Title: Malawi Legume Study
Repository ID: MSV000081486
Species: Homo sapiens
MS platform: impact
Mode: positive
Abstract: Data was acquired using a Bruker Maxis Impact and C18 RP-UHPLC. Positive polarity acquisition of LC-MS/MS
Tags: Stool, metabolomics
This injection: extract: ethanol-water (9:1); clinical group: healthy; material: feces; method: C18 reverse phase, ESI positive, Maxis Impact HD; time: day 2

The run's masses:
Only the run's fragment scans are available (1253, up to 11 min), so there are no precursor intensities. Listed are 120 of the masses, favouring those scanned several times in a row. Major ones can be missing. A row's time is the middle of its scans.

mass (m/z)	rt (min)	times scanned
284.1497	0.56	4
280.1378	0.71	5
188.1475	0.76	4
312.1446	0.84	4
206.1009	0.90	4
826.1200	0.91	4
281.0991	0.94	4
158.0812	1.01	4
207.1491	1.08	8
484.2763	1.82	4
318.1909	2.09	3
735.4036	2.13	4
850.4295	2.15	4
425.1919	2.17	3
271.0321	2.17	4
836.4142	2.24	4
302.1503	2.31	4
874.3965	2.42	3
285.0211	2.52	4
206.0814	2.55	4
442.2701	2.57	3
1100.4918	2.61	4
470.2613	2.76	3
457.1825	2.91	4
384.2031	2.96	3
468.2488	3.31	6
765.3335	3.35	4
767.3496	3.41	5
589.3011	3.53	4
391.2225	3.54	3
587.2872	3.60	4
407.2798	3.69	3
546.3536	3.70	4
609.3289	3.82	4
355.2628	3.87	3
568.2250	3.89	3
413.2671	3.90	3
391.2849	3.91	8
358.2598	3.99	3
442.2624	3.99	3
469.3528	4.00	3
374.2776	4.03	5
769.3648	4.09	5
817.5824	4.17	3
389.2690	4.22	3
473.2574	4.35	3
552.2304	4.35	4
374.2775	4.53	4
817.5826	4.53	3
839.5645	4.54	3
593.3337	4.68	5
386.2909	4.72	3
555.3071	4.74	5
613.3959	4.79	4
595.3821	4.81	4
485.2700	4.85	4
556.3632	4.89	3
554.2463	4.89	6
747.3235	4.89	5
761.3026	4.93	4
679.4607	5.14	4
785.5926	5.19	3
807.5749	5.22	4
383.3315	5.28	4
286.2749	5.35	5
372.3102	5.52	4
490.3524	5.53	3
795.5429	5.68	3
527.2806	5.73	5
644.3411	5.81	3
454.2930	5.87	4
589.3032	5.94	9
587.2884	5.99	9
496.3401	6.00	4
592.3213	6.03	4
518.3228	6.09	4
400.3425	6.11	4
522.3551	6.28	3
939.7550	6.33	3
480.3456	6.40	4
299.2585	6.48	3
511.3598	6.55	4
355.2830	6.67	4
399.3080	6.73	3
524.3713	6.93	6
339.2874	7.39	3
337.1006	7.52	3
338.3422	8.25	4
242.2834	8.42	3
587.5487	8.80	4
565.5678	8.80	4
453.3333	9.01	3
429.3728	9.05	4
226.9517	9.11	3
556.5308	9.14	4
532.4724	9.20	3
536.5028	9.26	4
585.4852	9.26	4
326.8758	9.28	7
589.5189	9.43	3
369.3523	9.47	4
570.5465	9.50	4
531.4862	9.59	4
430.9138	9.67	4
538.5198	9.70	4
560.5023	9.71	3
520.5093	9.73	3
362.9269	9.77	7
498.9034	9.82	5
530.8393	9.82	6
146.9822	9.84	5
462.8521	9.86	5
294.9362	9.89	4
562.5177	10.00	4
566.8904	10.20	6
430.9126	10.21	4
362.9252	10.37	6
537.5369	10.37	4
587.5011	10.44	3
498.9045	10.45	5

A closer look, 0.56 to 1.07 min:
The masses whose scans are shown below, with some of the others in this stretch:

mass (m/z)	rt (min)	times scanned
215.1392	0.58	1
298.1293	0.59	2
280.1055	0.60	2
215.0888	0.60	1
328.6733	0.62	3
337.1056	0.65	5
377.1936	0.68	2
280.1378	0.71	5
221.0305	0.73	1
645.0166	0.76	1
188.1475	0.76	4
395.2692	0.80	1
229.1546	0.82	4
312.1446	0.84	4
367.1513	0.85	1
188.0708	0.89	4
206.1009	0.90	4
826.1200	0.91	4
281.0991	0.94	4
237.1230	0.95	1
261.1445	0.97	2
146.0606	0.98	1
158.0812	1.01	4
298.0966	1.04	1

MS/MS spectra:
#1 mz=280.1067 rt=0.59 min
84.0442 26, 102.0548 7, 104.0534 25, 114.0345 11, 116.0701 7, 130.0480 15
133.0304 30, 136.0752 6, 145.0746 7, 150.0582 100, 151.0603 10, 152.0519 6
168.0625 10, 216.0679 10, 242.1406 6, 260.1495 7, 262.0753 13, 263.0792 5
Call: Low-mass fragments fit 116.0701 C5H10NO2+, 102.0548 C4H8NO2+, 84.0442 C4H6NO+. Possible markers: 84.0442 (glutamate or glutamine fragment). No confident formula. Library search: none.

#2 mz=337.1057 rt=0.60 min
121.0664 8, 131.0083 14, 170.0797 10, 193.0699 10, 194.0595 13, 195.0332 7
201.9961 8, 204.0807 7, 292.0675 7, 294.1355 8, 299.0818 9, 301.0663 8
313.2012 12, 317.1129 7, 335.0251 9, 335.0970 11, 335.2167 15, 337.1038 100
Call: Tentative composition C18H18NaO5+. This ion alone may not settle the call.

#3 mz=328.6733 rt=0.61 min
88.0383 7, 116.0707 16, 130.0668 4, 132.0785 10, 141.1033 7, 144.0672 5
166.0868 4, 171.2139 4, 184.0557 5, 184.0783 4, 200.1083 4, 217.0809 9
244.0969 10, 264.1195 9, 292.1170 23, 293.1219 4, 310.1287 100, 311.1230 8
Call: Low-mass fragments fit 116.0707 C5H10NO2+, 88.0383 C3H6NO2+. No confident formula. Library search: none.

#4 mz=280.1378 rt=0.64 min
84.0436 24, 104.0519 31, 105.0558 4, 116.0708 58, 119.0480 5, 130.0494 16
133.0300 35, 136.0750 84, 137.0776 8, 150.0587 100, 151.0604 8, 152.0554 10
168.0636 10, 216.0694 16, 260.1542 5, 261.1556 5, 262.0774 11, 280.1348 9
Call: Low-mass fragments fit 116.0708 C5H10NO2+. Formula candidates: C15H22NO2S+ 0.17. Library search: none.

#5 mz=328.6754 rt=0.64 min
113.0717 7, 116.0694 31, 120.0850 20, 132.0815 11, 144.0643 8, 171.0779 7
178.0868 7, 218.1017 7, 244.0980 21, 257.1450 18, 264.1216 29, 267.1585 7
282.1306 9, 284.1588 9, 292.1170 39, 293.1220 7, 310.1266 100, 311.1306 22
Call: Low-mass fragments fit 116.0694 C5H10NO2+, 113.0717 C5H9N2O+. No confident formula. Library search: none.

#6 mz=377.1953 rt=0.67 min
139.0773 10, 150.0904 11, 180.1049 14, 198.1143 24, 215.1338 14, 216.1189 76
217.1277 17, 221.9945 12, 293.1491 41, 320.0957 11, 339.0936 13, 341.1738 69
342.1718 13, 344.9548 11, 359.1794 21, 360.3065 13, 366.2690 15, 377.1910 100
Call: Mass differences fit 2 H2O to 341.1738. No confident formula. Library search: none.

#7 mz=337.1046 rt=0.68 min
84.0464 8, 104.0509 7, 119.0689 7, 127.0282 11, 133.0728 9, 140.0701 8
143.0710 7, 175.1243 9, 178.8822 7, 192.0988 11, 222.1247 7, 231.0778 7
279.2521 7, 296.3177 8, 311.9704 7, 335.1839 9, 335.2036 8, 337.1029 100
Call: Tentative composition C18H18NaO5+. This ion alone may not settle the call.

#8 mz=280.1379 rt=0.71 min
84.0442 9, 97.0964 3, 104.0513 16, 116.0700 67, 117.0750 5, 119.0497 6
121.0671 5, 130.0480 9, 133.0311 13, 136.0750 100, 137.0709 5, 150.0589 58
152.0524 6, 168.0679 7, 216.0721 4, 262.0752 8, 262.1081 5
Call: Low-mass fragments fit 116.0700 C5H10NO2+, 84.0442 C4H6NO+. Formula candidates: C15H22NO2S+ 0.24. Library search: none.

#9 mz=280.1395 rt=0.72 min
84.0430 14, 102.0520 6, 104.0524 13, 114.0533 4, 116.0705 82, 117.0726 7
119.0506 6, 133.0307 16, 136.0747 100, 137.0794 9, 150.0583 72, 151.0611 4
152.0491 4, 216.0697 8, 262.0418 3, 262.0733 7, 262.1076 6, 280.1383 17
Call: Low-mass fragments fit 116.0705 C5H10NO2+. Formula candidates: C12H26NO2S2+ 0.19. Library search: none.

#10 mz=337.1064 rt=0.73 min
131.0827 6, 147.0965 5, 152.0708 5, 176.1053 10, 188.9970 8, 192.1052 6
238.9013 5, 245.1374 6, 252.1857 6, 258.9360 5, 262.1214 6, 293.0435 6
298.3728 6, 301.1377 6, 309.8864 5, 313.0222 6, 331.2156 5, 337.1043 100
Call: Tentative composition C18H18NaO5+. This ion alone may not settle the call.

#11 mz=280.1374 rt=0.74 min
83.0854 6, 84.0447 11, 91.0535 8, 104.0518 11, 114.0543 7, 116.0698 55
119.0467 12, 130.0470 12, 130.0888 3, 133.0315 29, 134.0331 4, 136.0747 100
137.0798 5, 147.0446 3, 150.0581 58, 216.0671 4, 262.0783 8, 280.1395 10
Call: Formula candidates: C15H22NO2S+ 0.51. If right, neutral C15H21NO2S, [M+H]+. If C15H22NO2S+: fragment formulas: 150.0581 C5H12NO2S+, 136.0747 C8H10NO+, 133.0315 C5H9O2S+, 116.0698 C5H10NO2+, 114.0543 C5H8NO2+, 104.0518 C4H10NS+, 91.0535 C7H7+, 84.0447 C4H6NO+, 83.0854 C6H11+. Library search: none.

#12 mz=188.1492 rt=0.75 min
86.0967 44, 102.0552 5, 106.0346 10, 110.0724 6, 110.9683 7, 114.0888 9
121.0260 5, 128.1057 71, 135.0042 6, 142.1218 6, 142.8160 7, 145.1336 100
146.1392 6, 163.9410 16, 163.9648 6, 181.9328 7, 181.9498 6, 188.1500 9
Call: No confident formula. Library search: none.

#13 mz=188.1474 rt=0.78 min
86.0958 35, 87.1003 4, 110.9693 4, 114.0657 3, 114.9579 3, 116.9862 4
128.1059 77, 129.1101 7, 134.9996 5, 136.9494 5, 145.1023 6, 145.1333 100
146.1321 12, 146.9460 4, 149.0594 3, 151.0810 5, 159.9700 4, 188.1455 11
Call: Low-mass fragments fit 86.0958 C5H12N+. Possible markers: 86.0958 (leucine or isoleucine immonium). No confident formula. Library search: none.

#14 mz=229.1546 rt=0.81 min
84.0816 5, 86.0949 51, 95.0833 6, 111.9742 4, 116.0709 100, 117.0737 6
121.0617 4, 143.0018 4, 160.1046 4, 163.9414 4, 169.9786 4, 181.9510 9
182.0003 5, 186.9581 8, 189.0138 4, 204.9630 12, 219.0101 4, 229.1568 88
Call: Likely formula C11H20N2O3 ([M+H]+, ion C11H21N2O3+). Estimated probability 0.91. Likely class: Carboxylic acids and derivatives. A better scan would help confirm this.
Annotated peaks: 84.0816 C5H10N+; 116.0709 C5H10NO2+; 229.1568 C11H21N2O3+ (precursor)
Chance of each structure for C11H20N2O3 [M+H]+: 0.09 H-Ile-Pro-OH, CCC(C)C(N)C(=O)N1CCCC1C(=O)O; 0.07 Leucylproline, CC(C)CC(N)C(=O)N1CCCC1C(=O)O; 0.84 none of these

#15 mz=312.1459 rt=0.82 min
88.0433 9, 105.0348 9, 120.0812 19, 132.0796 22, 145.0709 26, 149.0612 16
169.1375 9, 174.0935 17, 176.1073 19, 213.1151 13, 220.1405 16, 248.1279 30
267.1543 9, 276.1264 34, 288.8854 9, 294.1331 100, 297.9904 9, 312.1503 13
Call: Likely formula C15H21NO6 ([M+H]+, ion C15H22NO6+). A better scan would help confirm this. Estimated probability 0.70.
Annotated peaks: 105.0348 C7H5O+; 120.0812 C8H10N+; 132.0796 C9H10N+; 176.1073 C11H14NO+; 248.1279 C14H18NO3+ loss of CH2O2 + H2O; 294.1331 C15H20NO5+ loss of H2O

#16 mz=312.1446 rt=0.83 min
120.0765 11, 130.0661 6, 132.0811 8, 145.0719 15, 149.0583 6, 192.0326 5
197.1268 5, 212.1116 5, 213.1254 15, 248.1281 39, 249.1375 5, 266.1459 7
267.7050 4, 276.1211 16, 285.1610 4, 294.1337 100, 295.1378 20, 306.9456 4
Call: Likely formula C15H21NO6 ([M+H]+, ion C15H22NO6+). A better scan would help confirm this. Estimated probability 0.70.
Annotated peaks: 130.0661 C9H8N+; 132.0811 C9H10N+; 212.1116 C7H18NO6+; 248.1281 C14H18NO3+ loss of CH2O2 + H2O; 276.1211 C15H18NO4+ loss of 2 H2O; 294.1337 C15H20NO5+ loss of H2O

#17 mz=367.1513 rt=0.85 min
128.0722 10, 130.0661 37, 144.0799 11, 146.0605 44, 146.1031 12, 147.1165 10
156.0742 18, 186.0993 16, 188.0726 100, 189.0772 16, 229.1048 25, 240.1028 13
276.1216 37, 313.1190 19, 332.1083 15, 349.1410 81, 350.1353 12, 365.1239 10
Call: Ion formula C17H23N2O7+; adduct and structure open. A better scan would help confirm this. Estimated probability 0.91.
Annotated peaks: 130.0661 C9H8N+; 144.0799 C10H10N+; 146.0605 C9H8NO+; 147.1165 C11H15+; 229.1048 C6H17N2O7+; 240.1028 C15H14NO2+; 276.1216 C15H18NO4+ loss of C2H5NO3; 313.1190 C17H17N2O4+ loss of 3 H2O; 349.1410 C17H21N2O6+ loss of H2O

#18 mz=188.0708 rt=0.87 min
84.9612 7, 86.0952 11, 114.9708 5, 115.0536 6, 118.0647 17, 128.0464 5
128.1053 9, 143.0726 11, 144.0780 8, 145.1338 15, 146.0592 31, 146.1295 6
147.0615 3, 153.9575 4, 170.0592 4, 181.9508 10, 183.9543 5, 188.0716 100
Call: Ion formula C11H10NO2+; adduct and structure open.

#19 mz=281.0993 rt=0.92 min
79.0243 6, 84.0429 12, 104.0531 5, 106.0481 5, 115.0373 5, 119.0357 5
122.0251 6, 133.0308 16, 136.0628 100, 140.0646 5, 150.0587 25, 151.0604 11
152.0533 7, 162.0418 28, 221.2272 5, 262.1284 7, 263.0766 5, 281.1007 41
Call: Likely formula C10H12N6O4 ([M+H]+, ion C10H13N6O4+). A better scan would help confirm this. Estimated probability 0.84.
Annotated peaks: 119.0357 C5H3N4+; 136.0628 C5H6N5+; 162.0418 C6H4N5O+; 281.1007 C10H13N6O4+ (precursor)

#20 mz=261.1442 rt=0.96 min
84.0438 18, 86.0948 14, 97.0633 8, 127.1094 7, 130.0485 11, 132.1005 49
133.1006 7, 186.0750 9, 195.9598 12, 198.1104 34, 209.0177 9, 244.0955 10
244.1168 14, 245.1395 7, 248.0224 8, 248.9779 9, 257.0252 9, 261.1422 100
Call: Mass differences fit NH3 to 244.1168, C5H7NO3 to 132.1005. No confident formula. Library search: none.

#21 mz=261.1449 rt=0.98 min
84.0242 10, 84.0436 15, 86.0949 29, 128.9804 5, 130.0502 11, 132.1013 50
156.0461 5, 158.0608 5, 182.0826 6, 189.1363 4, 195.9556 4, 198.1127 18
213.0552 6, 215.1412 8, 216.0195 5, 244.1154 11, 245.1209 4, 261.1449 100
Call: [M+H]+ of C11H20N2O5; a weak lead is gamma-Glutamylleucine, CC(C)CC(NC(=O)CCC(N)C(=O)O)C(=O)O or something close to it. Estimated probability 0.58. Likely class: Carboxylic acids and derivatives.
Annotated peaks: 84.0436 C4H6NO+; 130.0502 C5H8NO3+; 132.1013 C6H14NO2+; 158.0608 C10H8NO+; 182.0826 C9H12NO3+; 198.1127 C10H16NO3+ loss of CH5NO2; 261.1449 C11H21N2O5+ (precursor)
Chance of each structure for C11H20N2O5 [M+H]+: 0.32 gamma-Glutamylleucine, CC(C)CC(NC(=O)CCC(N)C(=O)O)C(=O)O; 0.31 gamma-Glu-Ile, CCC(C)C(NC(=O)CCC(N)C(=O)O)C(=O)O; 0.06 2-[[(4S)-4-amino-4-carboxybutanoyl]amino]hexanoic acid, CCCCC(NC(=O)CCC(N)C(=O)O)C(=O)O; 0.31 none of these

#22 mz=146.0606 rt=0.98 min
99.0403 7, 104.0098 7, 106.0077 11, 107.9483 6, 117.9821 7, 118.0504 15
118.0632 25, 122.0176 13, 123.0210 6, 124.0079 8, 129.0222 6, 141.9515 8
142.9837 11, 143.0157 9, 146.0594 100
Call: Tentative composition C9H8NO+. A better scan would help confirm this.

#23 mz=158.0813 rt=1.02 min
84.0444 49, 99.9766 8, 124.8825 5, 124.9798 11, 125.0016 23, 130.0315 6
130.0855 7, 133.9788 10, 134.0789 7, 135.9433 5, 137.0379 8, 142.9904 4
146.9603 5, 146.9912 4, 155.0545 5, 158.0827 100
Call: Likely formula C7H11NO3 ([M+H]+, ion C7H12NO3+).

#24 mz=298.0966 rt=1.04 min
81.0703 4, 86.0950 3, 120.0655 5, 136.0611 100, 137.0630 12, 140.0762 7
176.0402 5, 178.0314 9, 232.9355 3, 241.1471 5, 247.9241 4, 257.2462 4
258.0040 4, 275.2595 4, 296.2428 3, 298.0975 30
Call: Tentative composition C11H16N5O3S+. Estimated probability 0.68.
Annotated peaks: 120.0655 C4H10NO3+; 136.0611 C5H6N5+; 178.0314 C9H8NOS+; 298.0975 C11H16N5O3S+ (precursor)
Chance of each structure for C11H15N5O3S [M+H]+: 0.26 5'-methylthioadenosine, CSCC1OC(n2cnc3c(N)ncnc32)C(O)C1O; 0.05 CSC1C(O)C(CO)OC1n1cnc2c(N)ncnc21; 0.69 none of these

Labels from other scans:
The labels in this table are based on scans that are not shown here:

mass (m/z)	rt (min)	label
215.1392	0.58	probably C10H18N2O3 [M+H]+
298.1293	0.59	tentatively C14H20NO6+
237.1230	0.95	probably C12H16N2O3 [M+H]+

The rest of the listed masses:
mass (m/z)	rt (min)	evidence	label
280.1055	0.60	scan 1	unknown
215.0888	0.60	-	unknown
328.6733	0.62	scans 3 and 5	unknown
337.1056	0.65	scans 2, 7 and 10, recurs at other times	tentatively C18H18NaO5+ (perhaps background, or a peak's tail)
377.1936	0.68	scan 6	unknown
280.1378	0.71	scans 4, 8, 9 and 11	unknown
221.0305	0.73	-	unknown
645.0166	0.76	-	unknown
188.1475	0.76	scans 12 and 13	unknown
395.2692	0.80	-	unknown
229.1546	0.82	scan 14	probably C11H20N2O3 [M+H]+
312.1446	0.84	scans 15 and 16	probably C15H21NO6 [M+H]+
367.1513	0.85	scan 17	probably C17H23N2O7+
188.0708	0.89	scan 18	probably C11H10NO2+
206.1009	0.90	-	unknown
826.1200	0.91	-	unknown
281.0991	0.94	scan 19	probably C10H12N6O4 [M+H]+
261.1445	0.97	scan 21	tentatively gamma-Glutamylleucine or an isomer, C11H20N2O5 [M+H]+
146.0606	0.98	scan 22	tentatively C9H8NO+
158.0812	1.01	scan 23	probably C7H11NO3 [M+H]+
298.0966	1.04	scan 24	tentatively C11H16N5O3S+